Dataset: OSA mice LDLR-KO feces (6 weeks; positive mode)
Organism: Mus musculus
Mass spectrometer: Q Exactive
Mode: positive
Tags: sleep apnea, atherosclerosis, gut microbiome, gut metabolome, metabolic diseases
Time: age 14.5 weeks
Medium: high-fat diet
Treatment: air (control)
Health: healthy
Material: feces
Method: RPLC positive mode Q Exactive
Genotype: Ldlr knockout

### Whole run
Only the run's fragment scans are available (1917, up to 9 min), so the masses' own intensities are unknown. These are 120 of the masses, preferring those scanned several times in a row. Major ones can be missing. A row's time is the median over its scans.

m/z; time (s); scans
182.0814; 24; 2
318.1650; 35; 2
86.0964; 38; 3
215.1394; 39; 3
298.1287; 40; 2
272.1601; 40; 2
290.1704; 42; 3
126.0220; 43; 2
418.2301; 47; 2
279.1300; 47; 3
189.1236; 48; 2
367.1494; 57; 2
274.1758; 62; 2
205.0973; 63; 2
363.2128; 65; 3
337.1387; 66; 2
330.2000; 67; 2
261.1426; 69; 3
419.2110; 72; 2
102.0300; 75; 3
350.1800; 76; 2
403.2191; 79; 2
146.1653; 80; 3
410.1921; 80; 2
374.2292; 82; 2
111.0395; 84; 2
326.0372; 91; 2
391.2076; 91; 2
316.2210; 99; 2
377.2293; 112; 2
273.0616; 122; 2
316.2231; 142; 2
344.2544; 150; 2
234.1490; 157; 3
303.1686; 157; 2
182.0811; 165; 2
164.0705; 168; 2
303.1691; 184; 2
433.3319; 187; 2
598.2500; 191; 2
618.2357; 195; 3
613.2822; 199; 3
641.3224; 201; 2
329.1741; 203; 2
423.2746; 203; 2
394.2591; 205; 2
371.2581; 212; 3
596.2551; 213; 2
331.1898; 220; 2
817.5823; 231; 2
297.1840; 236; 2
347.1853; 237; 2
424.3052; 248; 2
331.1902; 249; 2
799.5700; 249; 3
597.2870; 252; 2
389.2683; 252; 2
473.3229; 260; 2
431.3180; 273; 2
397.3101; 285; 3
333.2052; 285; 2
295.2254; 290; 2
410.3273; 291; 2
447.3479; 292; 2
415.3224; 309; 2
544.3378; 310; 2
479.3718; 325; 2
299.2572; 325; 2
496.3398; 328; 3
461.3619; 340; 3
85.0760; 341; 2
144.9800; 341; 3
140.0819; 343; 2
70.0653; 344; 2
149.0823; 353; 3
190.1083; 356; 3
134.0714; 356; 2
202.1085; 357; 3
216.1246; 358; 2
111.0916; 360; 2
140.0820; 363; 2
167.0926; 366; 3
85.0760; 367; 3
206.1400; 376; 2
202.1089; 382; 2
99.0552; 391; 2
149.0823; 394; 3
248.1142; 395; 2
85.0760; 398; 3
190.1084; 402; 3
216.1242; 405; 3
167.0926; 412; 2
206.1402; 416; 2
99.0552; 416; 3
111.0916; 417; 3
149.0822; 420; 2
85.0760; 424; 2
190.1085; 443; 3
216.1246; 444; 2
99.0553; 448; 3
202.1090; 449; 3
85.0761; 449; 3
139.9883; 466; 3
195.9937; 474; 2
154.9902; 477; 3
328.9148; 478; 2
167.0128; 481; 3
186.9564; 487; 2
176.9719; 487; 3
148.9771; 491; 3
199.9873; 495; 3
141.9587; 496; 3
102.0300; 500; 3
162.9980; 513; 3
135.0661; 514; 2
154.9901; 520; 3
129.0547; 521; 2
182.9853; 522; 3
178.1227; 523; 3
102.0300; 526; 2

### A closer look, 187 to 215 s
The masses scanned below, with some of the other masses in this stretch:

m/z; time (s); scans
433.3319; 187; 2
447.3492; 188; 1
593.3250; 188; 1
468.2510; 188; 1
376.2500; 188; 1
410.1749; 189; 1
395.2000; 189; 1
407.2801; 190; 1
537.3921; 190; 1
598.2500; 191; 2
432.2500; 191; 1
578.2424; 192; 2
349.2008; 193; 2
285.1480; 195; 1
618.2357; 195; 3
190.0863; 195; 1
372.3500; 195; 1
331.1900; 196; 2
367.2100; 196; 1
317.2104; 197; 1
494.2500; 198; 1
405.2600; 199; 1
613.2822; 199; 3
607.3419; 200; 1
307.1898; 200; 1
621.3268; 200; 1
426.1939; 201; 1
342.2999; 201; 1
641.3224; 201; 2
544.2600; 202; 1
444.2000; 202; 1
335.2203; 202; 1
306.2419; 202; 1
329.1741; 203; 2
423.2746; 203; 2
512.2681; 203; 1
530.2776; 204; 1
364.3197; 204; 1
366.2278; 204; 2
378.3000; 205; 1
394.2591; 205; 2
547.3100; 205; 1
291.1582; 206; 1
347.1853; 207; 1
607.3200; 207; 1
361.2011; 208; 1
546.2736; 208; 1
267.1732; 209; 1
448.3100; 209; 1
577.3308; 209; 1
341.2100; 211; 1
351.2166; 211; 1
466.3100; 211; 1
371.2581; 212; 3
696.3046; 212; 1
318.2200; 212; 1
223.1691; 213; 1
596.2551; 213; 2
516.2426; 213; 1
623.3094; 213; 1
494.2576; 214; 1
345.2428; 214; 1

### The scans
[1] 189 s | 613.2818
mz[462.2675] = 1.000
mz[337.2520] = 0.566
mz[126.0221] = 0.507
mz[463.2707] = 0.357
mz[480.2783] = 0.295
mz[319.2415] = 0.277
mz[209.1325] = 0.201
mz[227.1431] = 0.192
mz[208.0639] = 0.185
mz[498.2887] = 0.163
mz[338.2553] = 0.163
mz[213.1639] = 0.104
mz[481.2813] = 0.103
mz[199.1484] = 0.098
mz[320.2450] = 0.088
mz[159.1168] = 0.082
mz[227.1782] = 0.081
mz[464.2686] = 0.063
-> Tentatively 3-Sulfocholyltaurine, CC(CCC(=O)NCCS(=O)(=O)O)C1CCC2C3C(O)CC4CC(OS(=O)(=O)O)CCC4(C)C3CC(O)C12C or a related isomer (C26H45NO10S2, [M+NH4]+). (p = 0.52). Likely class: Steroids and steroid derivatives.
Peak assignments: m/z 498.2887 C23H48NO6S2+; m/z 464.2686 C22H42NO7S+; m/z 462.2675 C22H40NO9+; m/z 227.1782 C17H23+; m/z 227.1431 C16H19O+; m/z 213.1639 C16H21+; m/z 208.0639 C7H14NO4S+; m/z 199.1484 C15H19+; m/z 159.1168 C12H15+; m/z 126.0221 C2H8NO3S+
Structure candidates for C26H45NO10S2 [M+NH4]+, most likely first: 28% 3-Sulfocholyltaurine, CC(CCC(=O)NCCS(=O)(=O)O)C1CCC2C3C(O)CC4CC(OS(=O)(=O)O)CCC4(C)C3CC(O)C12C; 14% CC(CCC(=O)NCCS(=O)(=O)O)C1CCC2C3C(OS(=O)(=O)O)CC4CC(O)CCC4(C)C3CC(O)C12C; 3% CC(CCC(=O)NCCS(=O)(=O)O)C1CCC2C3C(O)CC4CC(O)CCC4(C)C3CC(OS(=O)(=O)O)C12C (in silico); 55% something else

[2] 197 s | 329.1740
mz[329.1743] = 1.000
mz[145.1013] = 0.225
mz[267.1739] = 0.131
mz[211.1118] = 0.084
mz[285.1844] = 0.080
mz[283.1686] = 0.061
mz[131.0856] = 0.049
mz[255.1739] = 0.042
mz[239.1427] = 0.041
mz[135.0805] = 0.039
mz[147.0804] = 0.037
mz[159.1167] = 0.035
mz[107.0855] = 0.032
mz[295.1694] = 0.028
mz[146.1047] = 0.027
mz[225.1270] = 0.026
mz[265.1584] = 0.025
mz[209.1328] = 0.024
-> Ion formula C20H25O4+; adduct and structure open. (p = 0.98).
Peak assignments: m/z 329.1743 precursor; m/z 285.1844 C19H25O2+ (loss of CO2); m/z 283.1686 C19H23O2+ (loss of CH2O2); m/z 267.1739 C19H23O+ (loss of CH2O3); m/z 265.1584 C19H21O+ (loss of CH2O2 + H2O); m/z 255.1739 C18H23O+ (loss of C2H2O3); m/z 239.1427 C17H19O+ (loss of C3H6O3); m/z 225.1270 C16H17O+; m/z 211.1118 C15H15O+; m/z 209.1328 C16H17+; m/z 159.1167 C12H15+; m/z 147.0804 C10H11O+; m/z 145.1013 C11H13+; m/z 135.0805 C9H11O+; m/z 131.0856 C10H11+; m/z 107.0855 C8H11+

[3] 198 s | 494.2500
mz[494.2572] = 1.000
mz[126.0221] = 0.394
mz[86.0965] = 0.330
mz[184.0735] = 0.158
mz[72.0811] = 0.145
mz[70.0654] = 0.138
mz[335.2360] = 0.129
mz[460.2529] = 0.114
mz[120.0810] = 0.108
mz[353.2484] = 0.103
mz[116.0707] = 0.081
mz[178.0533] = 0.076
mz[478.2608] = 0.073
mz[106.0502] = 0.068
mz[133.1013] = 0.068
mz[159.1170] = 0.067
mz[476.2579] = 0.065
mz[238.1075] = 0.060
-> By mass alone: 159.1170 C12H15+, 133.1013 C10H13+, 120.0810 C8H10N+, 116.0707 C5H10NO2+, 106.0502 C3H8NO3+, 86.0965 C5H12N+, 72.0811 C4H10N+, 70.0654 C4H8N+. Formula candidates: C22H41NO9P+, score 0.13.

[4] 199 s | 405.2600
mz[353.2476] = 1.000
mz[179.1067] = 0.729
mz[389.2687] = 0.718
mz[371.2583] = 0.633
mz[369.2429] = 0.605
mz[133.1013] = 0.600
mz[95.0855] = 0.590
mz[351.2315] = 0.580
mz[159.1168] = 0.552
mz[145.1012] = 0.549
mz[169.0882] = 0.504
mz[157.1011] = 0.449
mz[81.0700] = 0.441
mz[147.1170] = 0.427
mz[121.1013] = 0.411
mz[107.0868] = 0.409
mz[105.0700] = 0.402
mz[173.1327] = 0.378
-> By mass alone: 173.1327 C13H17+, 159.1168 C12H15+, 157.1011 C12H13+, 147.1170 C11H15+, 145.1012 C11H13+, 133.1013 C10H13+, 121.1013 C9H13+, 105.0700 C8H9+, 95.0855 C7H11+, 81.0700 C6H9+.

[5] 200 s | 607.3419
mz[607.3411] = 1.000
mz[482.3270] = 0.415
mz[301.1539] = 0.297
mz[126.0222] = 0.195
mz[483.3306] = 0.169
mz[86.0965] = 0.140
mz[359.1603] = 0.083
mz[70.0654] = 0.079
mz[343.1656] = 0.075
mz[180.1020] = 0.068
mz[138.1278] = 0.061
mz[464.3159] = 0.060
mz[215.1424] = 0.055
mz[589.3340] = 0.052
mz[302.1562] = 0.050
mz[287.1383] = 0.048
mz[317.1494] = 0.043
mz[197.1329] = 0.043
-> Neutral losses: H2O to 589.3340. By mass alone: 138.1278 C9H16N+, 86.0965 C5H12N+, 70.0654 C4H8N+. Formula candidates: C32H51N2O7S+, score 0.21.

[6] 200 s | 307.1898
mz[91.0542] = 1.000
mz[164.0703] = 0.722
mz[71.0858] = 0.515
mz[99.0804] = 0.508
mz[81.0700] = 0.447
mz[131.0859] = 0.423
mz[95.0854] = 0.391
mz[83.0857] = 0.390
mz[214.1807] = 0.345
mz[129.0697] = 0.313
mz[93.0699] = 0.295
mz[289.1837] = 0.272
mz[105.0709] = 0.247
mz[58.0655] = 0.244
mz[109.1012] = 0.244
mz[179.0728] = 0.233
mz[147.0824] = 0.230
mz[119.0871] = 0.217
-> By mass alone: 131.0859 C10H11+, 129.0697 C10H9+, 109.1012 C8H13+, 105.0709 C8H9+, 95.0854 C7H11+, 93.0699 C7H9+, 91.0542 C7H7+, 83.0857 C6H11+, 81.0700 C6H9+, 71.0858 C5H11+, 58.0655 C3H8N+.

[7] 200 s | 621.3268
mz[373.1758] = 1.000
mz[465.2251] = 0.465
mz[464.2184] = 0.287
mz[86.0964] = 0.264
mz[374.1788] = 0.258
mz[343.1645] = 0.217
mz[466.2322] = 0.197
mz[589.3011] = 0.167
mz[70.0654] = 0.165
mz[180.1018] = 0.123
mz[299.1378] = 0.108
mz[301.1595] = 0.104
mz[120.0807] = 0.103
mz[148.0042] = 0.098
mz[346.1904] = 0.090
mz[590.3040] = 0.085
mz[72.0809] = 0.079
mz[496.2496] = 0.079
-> C34H45N4O7+; most likely C34H44N4O7 as [M+H]+. No structure assigned. (p = 0.91). Likely class: Tetrapyrroles and derivatives.
Peak assignments: m/z 589.3011 C33H41N4O6+ (loss of CH4O); m/z 496.2496 C32H34NO4+; m/z 466.2322 C26H32N3O5+; m/z 465.2251 C28H33O6+; m/z 464.2184 C26H30N3O5+; m/z 373.1758 C20H25N2O5+; m/z 346.1904 C22H24N3O+; m/z 343.1645 C19H23N2O4+; m/z 301.1595 C22H21O+; m/z 299.1378 C17H19N2O3+; m/z 180.1018 C10H14NO2+; m/z 120.0807 C8H10N+; m/z 86.0964 C5H12N+; m/z 72.0809 C4H10N+; m/z 70.0654 C4H8N+
Structure candidates for C34H44N4O7 [M+H]+, most likely first: 11% CCC1=C(C)C(Cc2[nH]c(C=C3N=C(C=C4NC(=O)C(C)C4C(C)OC)C(C)=C3CCC(=O)O)c(CCC(=O)O)c2C)NC1=O (in silico); 89% something else

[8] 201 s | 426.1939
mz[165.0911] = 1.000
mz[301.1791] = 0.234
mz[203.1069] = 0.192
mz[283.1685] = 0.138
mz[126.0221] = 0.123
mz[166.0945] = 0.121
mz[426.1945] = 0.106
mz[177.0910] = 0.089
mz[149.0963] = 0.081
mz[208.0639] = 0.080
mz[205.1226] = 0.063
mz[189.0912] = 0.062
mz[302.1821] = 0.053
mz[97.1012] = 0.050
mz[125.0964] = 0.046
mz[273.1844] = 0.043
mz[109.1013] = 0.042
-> C21H32NO6S+; most likely C21H31NO6S as [M+H]+. No structure assigned. (p = 0.83).
Peak assignments: m/z 426.1945 precursor; m/z 301.1791 C19H25O3+; m/z 283.1685 C19H23O2+; m/z 273.1844 C18H25O2+; m/z 208.0639 C7H14NO4S+; m/z 205.1226 C13H17O2+; m/z 203.1069 C13H15O2+; m/z 189.0912 C12H13O2+; m/z 177.0910 C11H13O2+; m/z 165.0911 C10H13O2+; m/z 149.0963 C10H13O+; m/z 126.0221 C2H8NO3S+; m/z 125.0964 C8H13O+; m/z 109.1013 C8H13+; m/z 97.1012 C7H13+

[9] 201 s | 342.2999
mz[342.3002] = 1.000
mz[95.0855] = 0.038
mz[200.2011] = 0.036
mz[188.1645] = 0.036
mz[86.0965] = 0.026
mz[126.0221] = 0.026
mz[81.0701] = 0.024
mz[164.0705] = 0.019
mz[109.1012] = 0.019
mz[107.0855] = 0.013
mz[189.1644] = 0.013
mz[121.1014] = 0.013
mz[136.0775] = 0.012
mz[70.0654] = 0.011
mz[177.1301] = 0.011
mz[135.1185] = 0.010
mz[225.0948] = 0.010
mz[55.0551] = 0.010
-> Ion formula C20H40NO3+; adduct and structure open. (p = 0.92).
Peak assignments: m/z 342.3002 precursor; m/z 200.2011 C12H26NO+; m/z 188.1645 C10H22NO2+; m/z 121.1014 C9H13+; m/z 109.1012 C8H13+; m/z 107.0855 C8H11+; m/z 95.0855 C7H11+; m/z 86.0965 C5H12N+; m/z 81.0701 C6H9+; m/z 70.0654 C4H8N+; m/z 55.0551 C4H7+

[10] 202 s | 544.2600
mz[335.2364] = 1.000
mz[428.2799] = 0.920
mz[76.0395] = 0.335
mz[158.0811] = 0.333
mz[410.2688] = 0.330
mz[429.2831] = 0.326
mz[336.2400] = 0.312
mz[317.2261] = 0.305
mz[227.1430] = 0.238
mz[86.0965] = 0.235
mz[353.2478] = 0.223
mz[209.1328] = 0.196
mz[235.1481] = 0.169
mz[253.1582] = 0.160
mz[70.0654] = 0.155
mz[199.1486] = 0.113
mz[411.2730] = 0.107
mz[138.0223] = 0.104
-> C26H42NO9S+; most likely C26H41NO9S as [M+H]+. No structure assigned. (p = 0.94). Likely class: Steroids and steroid derivatives.
Peak assignments: m/z 353.2478 C24H33O2+; m/z 335.2364 C24H31O+; m/z 317.2261 C24H29+; m/z 253.1582 C18H21O+; m/z 235.1481 C18H19+; m/z 227.1430 C16H19O+; m/z 209.1328 C16H17+; m/z 199.1486 C15H19+; m/z 158.0811 C7H12NO3+; m/z 138.0223 C3H8NO3S+; m/z 86.0965 C5H12N+; m/z 76.0395 C2H6NO2+; m/z 70.0654 C4H8N+
Structure candidates for C26H41NO9S [M+H]+, most likely first: 8% CC(CCC(=O)NCC(=O)O)C1CCC2C3C(=O)CC4CC(OS(=O)(=O)O)CCC4(C)C3CC(O)C12C (in silico); 3% CC(CCC(=O)NCC(=O)O)C1CCC2C3C(=O)CC4CC(O)CCC4(C)C3CC(OS(=O)(=O)O)C12C (in silico); 89% something else

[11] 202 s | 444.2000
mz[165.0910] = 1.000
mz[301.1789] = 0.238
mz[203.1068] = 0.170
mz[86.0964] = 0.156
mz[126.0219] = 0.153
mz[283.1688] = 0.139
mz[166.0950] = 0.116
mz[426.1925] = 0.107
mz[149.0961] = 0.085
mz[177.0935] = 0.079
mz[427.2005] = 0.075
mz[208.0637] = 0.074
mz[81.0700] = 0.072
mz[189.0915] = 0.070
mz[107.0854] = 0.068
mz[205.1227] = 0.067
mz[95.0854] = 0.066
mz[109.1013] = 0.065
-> By mass alone: 109.1013 C8H13+, 107.0854 C8H11+, 95.0854 C7H11+, 86.0964 C5H12N+, 81.0700 C6H9+.

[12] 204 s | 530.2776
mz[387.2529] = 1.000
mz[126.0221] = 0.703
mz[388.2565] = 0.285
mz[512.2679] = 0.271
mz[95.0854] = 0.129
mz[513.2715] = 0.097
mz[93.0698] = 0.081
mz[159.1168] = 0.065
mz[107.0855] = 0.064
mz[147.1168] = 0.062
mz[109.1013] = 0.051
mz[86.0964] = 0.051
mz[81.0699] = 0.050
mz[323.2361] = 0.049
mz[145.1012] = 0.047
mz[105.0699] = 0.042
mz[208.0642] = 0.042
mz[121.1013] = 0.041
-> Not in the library, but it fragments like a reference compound (CC(CCC(=O)NCCS(=O)(=O)O)C1CCC2C3C=CC4CC(=O)CCC4(C)C3CC(O)C12C) offset by +34.0055 = +H2O2. That gives C26H43NO8S ([M+H]+). The formula is firmer than the structure.
Peak assignments: m/z 512.2679 C26H42NO7S+ (loss of H2O); m/z 387.2529 C24H35O4+; m/z 208.0642 C7H14NO4S+; m/z 159.1168 C12H15+; m/z 147.1168 C11H15+; m/z 145.1012 C11H13+; m/z 126.0221 C2H8NO3S+; m/z 121.1013 C9H13+; m/z 109.1013 C8H13+; m/z 107.0855 C8H11+; m/z 105.0699 C8H9+; m/z 95.0854 C7H11+; m/z 93.0698 C7H9+; m/z 86.0964 C5H12N+; m/z 81.0699 C6H9+

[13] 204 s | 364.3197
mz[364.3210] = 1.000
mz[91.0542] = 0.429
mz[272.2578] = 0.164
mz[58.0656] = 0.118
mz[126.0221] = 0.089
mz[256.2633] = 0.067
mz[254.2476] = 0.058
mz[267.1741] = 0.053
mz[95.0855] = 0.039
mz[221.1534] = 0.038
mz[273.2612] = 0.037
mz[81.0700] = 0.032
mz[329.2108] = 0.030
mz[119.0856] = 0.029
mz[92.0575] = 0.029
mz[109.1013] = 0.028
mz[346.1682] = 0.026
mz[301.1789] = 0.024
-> Ion formula C23H42NO2+; adduct and structure open. (p = 0.96).
Peak assignments: m/z 364.3210 precursor; m/z 272.2578 C16H34NO2+ (loss of C7H8); m/z 256.2633 C16H34NO+; m/z 254.2476 C16H32NO+; m/z 221.1534 C14H21O2+; m/z 119.0856 C9H11+; m/z 109.1013 C8H13+; m/z 95.0855 C7H11+; m/z 91.0542 C7H7+; m/z 81.0700 C6H9+; m/z 58.0656 C3H8N+
Structure candidates for C23H42NO2 [M]+, most likely first: 6% benzoxonium chloride, CCCCCCCCCCCC[N+](CCO)(CCO)Cc1ccccc1; 6% C[N+](C)(CCCCCCCCCCCCC(O)CO)Cc1ccccc1 (in silico); 88% something else

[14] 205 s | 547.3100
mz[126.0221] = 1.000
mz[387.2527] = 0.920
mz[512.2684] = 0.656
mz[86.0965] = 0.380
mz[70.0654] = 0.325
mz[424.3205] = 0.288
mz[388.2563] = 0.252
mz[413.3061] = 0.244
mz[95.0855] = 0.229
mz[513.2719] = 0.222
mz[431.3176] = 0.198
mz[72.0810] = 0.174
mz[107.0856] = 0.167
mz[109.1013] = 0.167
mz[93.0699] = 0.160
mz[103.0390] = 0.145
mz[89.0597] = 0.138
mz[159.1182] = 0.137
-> By mass alone: 109.1013 C8H13+, 107.0856 C8H11+, 103.0390 C4H7O3+, 95.0855 C7H11+, 93.0699 C7H9+, 89.0597 C4H9O2+, 86.0965 C5H12N+, 72.0810 C4H10N+, 70.0654 C4H8N+.

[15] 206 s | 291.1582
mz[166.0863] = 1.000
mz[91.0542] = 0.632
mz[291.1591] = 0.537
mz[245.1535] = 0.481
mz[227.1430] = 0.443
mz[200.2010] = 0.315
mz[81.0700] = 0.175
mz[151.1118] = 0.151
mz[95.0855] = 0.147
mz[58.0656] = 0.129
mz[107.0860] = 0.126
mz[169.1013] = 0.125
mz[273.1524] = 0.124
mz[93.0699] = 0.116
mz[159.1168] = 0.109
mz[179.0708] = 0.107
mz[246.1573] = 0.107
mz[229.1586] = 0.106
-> C17H23O4+; most likely C17H22O4 as [M+H]+. No structure assigned. (p = 0.71).
Peak assignments: m/z 291.1591 precursor; m/z 245.1535 C16H21O2+ (loss of CH2O2); m/z 229.1586 C16H21O+ (loss of CH2O3); m/z 227.1430 C16H19O+ (loss of CH2O2 + H2O); m/z 179.0708 C10H11O3+; m/z 169.1013 C13H13+; m/z 159.1168 C12H15+; m/z 151.1118 C10H15O+; m/z 107.0860 C8H11+; m/z 95.0855 C7H11+; m/z 93.0699 C7H9+; m/z 91.0542 C7H7+; m/z 81.0700 C6H9+

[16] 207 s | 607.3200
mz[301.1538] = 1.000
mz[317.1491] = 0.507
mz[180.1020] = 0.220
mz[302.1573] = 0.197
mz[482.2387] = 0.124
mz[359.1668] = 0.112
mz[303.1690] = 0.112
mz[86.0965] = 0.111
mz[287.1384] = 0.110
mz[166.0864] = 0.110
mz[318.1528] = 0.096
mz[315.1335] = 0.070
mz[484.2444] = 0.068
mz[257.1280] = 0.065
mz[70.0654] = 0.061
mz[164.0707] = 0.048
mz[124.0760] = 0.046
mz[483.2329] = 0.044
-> By mass alone: 86.0965 C5H12N+, 70.0654 C4H8N+.

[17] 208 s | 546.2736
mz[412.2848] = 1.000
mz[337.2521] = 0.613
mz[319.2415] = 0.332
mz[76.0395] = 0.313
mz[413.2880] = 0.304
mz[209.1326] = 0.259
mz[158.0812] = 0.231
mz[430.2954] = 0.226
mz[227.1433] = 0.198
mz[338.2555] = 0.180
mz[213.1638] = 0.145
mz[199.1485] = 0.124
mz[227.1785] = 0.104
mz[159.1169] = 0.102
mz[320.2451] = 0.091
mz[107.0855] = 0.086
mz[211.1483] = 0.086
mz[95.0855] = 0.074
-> Tentatively CC(CCC(=O)NCC(=O)O)C1CCC2C3C(O)CC4CC(OS(=O)(=O)O)CCC4(C)C3CC(O)C12C or a related isomer (C26H43NO9S, [M+H]+). (p = 0.52). Likely class: Steroids and steroid derivatives.
Peak assignments: m/z 412.2848 C23H40O6+•; m/z 337.2521 C24H33O+; m/z 319.2415 C24H31+; m/z 227.1785 C17H23+; m/z 227.1433 C16H19O+; m/z 213.1638 C16H21+; m/z 211.1483 C16H19+; m/z 209.1326 C16H17+; m/z 199.1485 C15H19+; m/z 159.1169 C12H15+; m/z 158.0812 C7H12NO3+; m/z 107.0855 C8H11+; m/z 95.0855 C7H11+; m/z 76.0395 C2H6NO2+
Structure candidates for C26H43NO9S [M+H]+, most likely first: 20% CC(CCC(=O)NCC(=O)O)C1CCC2C3C(O)CC4CC(OS(=O)(=O)O)CCC4(C)C3CC(O)C12C; 6% CC(CCC(=O)NCC(=O)O)C1CCC2C3C(OS(=O)(=O)O)CC4CC(O)CCC4(C)C3CC(O)C12C; 74% something else

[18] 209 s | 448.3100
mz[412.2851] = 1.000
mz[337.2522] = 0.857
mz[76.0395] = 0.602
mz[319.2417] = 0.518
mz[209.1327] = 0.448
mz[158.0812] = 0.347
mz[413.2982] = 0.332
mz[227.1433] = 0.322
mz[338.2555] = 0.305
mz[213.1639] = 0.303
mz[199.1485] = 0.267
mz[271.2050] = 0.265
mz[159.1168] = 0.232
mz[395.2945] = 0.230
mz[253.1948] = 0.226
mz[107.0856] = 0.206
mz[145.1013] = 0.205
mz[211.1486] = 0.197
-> By mass alone: 159.1168 C12H15+, 145.1013 C11H13+, 107.0856 C8H11+, 76.0395 C2H6NO2+.

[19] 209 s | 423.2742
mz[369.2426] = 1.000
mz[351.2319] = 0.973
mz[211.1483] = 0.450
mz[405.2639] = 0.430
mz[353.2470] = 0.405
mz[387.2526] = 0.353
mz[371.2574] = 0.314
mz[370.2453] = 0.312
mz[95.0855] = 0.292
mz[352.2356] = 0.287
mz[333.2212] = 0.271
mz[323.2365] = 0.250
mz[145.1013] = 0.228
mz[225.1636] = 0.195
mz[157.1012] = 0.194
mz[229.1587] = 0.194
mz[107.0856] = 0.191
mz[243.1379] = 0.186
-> Neutral losses: H2O to 405.2639, 2 H2O to 387.2526, 3 H2O to 369.2426. By mass alone: 157.1012 C12H13+, 145.1013 C11H13+, 107.0856 C8H11+, 95.0855 C7H11+.

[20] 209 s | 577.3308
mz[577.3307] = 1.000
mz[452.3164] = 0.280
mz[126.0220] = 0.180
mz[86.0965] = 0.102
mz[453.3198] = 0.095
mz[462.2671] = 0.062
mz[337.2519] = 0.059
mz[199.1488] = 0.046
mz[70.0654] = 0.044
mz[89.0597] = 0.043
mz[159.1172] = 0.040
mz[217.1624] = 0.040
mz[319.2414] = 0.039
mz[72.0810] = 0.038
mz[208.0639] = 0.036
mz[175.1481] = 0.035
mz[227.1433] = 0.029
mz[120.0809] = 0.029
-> Ion formula probably C31H49N2O6S+. (p = 0.76). Likely class: Steroids and steroid derivatives.
Peak assignments: m/z 577.3307 precursor; m/z 462.2671 C26H40NO4S+; m/z 227.1433 C16H19O+; m/z 217.1624 C12H25OS+; m/z 208.0639 C7H14NO4S+; m/z 199.1488 C15H19+; m/z 175.1481 C13H19+; m/z 159.1172 C12H15+; m/z 126.0220 C2H8NO3S+; m/z 120.0809 C8H10N+; m/z 86.0965 C5H12N+; m/z 72.0810 C4H10N+; m/z 70.0654 C4H8N+

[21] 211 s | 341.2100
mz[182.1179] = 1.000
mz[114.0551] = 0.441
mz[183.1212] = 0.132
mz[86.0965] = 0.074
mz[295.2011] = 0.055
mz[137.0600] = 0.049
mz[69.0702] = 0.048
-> By mass alone: 114.0551 C5H8NO2+, 86.0965 C5H12N+.

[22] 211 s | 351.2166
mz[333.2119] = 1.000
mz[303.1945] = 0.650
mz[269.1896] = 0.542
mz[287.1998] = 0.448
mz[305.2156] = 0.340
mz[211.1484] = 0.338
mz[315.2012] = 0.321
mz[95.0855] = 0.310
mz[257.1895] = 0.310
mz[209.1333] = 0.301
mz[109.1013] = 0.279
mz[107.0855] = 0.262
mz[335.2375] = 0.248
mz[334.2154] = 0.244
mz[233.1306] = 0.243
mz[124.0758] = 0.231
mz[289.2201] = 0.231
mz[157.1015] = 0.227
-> Neutral losses: CH2O2 + H2O to 287.1998. By mass alone: 157.1015 C12H13+, 109.1013 C8H13+, 107.0855 C8H11+, 95.0855 C7H11+.

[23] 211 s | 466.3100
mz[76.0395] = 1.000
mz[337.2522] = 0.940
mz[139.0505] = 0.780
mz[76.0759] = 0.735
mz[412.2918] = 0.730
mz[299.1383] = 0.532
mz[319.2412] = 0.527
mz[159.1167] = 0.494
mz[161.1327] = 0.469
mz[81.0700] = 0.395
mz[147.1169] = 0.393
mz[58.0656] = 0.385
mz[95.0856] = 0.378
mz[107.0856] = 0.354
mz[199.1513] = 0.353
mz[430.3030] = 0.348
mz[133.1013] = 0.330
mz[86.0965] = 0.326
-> By mass alone: 161.1327 C12H17+, 159.1167 C12H15+, 147.1169 C11H15+, 133.1013 C10H13+, 107.0856 C8H11+, 95.0856 C7H11+, 86.0965 C5H12N+, 81.0700 C6H9+, 76.0759 C3H10NO+, 76.0395 C2H6NO2+, 58.0656 C3H8N+. Formula candidates: C25H44N3O3S+, score 0.09.

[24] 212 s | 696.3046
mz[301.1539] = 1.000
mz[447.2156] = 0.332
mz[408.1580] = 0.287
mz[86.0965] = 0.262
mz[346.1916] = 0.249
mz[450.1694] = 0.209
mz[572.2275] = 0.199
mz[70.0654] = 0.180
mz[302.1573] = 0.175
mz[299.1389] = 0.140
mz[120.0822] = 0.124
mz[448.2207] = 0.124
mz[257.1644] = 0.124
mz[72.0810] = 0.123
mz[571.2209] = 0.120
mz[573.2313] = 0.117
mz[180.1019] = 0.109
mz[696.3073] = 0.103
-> C35H46N5O8S+; most likely C35H45N5O8S as [M+H]+. No structure assigned. (p = 0.82). Likely class: Tetrapyrroles and derivatives.
Peak assignments: m/z 696.3073 precursor; m/z 571.2209 C28H35N4O7S+; m/z 450.1694 C21H28N3O6S+; m/z 257.1644 C16H21N2O+; m/z 180.1019 C10H14NO2+; m/z 86.0965 C5H12N+; m/z 72.0810 C4H10N+; m/z 70.0654 C4H8N+

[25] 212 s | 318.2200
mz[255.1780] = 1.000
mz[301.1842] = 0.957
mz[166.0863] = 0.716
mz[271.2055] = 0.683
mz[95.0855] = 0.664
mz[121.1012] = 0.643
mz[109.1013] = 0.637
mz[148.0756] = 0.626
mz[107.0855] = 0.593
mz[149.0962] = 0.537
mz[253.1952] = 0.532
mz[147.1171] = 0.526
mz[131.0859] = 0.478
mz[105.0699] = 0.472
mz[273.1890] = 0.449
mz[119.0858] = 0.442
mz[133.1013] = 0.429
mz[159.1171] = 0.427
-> By mass alone: 159.1171 C12H15+, 147.1171 C11H15+, 133.1013 C10H13+, 131.0859 C10H11+, 121.1012 C9H13+, 119.0858 C9H11+, 109.1013 C8H13+, 107.0855 C8H11+, 105.0699 C8H9+, 95.0855 C7H11+.

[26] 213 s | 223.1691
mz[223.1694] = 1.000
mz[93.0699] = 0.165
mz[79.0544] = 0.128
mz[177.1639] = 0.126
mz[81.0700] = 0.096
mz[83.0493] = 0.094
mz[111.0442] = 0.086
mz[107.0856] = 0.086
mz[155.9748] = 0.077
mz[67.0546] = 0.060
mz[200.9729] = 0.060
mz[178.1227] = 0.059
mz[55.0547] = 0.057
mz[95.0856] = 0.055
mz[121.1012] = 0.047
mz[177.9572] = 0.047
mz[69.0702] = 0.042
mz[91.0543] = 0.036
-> Neutral losses: CH2O2 to 177.1639. By mass alone: 121.1012 C9H13+, 107.0856 C8H11+, 95.0856 C7H11+, 93.0699 C7H9+, 91.0543 C7H7+, 81.0700 C6H9+, 79.0544 C6H7+, 69.0702 C5H9+, 67.0546 C5H7+, 55.0547 C4H7+.

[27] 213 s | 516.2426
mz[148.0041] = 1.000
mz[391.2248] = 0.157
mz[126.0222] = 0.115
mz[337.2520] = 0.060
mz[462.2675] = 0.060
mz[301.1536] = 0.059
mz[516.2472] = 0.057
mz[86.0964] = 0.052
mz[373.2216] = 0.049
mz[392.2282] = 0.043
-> C26H39NNaO6S+; most likely C26H39NO6S as [M+Na]+. No structure assigned. (p = 0.73). Likely class: Steroids and steroid derivatives.
Peak assignments: m/z 391.2248 C24H32NaO3+; m/z 373.2216 C23H33O2S+; m/z 148.0041 C2H7NNaO3S+; m/z 126.0222 C2H8NO3S+; m/z 86.0964 C5H12N+

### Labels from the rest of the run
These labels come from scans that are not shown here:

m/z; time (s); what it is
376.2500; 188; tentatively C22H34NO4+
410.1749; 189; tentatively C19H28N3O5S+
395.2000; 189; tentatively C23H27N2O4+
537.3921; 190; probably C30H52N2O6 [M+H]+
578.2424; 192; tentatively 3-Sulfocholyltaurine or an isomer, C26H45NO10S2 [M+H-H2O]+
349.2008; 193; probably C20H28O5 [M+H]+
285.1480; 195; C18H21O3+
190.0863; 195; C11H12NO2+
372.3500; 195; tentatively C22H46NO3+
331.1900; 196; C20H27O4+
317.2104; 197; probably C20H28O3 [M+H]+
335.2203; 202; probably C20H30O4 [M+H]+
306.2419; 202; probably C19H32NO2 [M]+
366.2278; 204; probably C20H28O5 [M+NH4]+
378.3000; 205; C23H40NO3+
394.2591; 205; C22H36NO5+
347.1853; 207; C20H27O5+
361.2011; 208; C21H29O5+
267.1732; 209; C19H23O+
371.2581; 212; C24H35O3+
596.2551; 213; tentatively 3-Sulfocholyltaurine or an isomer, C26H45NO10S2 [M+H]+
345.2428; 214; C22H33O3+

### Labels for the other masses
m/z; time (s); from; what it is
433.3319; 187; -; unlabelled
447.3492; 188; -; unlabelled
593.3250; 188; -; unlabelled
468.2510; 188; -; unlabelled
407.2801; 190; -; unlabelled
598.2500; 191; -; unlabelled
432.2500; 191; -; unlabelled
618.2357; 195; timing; probably [M+Na]+ of the molecule that gives 613.2822 (tentatively 3-Sulfocholyltaurine or an isomer)
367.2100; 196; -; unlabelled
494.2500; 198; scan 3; unlabelled
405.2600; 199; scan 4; unlabelled
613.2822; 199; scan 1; tentatively 3-Sulfocholyltaurine or an isomer, C26H45NO10S2 [M+NH4]+
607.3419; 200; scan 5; unlabelled
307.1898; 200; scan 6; unlabelled
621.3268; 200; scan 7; probably C34H44N4O7 [M+H]+
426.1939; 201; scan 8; probably C21H31NO6S [M+H]+
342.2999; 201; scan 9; C20H40NO3+
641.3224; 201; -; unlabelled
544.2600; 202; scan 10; probably C26H41NO9S [M+H]+
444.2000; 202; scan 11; unlabelled
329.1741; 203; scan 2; C20H25O4+
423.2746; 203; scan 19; unlabelled
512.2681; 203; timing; probably [M+H-H2O]+ of the molecule that gives 530.2776 (C26H43NO8S)
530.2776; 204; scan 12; probably C26H43NO8S [M+H]+
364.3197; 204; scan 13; C23H42NO2+
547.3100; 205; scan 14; unlabelled
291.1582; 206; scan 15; probably C17H22O4 [M+H]+
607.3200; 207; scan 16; unlabelled
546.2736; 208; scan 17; tentatively CC(CCC(=O)NCC(=O)O)C1CCC2C3C(O)CC4CC(OS(=O)(=O)O)CCC4(C)C3CC(O)C12C or an isomer, C26H43NO9S [M+H]+
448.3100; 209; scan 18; unlabelled
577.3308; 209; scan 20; tentatively C31H49N2O6S+
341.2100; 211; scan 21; unlabelled
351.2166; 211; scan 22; unlabelled
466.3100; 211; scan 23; unlabelled
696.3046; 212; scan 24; probably C35H45N5O8S [M+H]+
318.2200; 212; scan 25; unlabelled
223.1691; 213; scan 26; unlabelled
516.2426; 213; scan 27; probably C26H39NO6S [M+Na]+
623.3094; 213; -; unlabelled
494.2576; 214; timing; probably [M+H]+ of the molecule that gives 516.2426 (C26H39NO6S)

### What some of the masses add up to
- At 199 s, 2 masses probably come from one molecule, tentatively 3-Sulfocholyltaurine or an isomer (C26H45NO10S2): 613.2822 [M+NH4]+ and 618.2357 [M+Na]+.
- At 204 s, 2 masses probably come from one molecule, C26H43NO8S: 530.2776 [M+H]+ and 512.2681 [M+H-H2O]+.
- At 213 s, 2 masses probably come from one molecule, C26H39NO6S: 516.2426 [M+Na]+ and 494.2576 [M+H]+.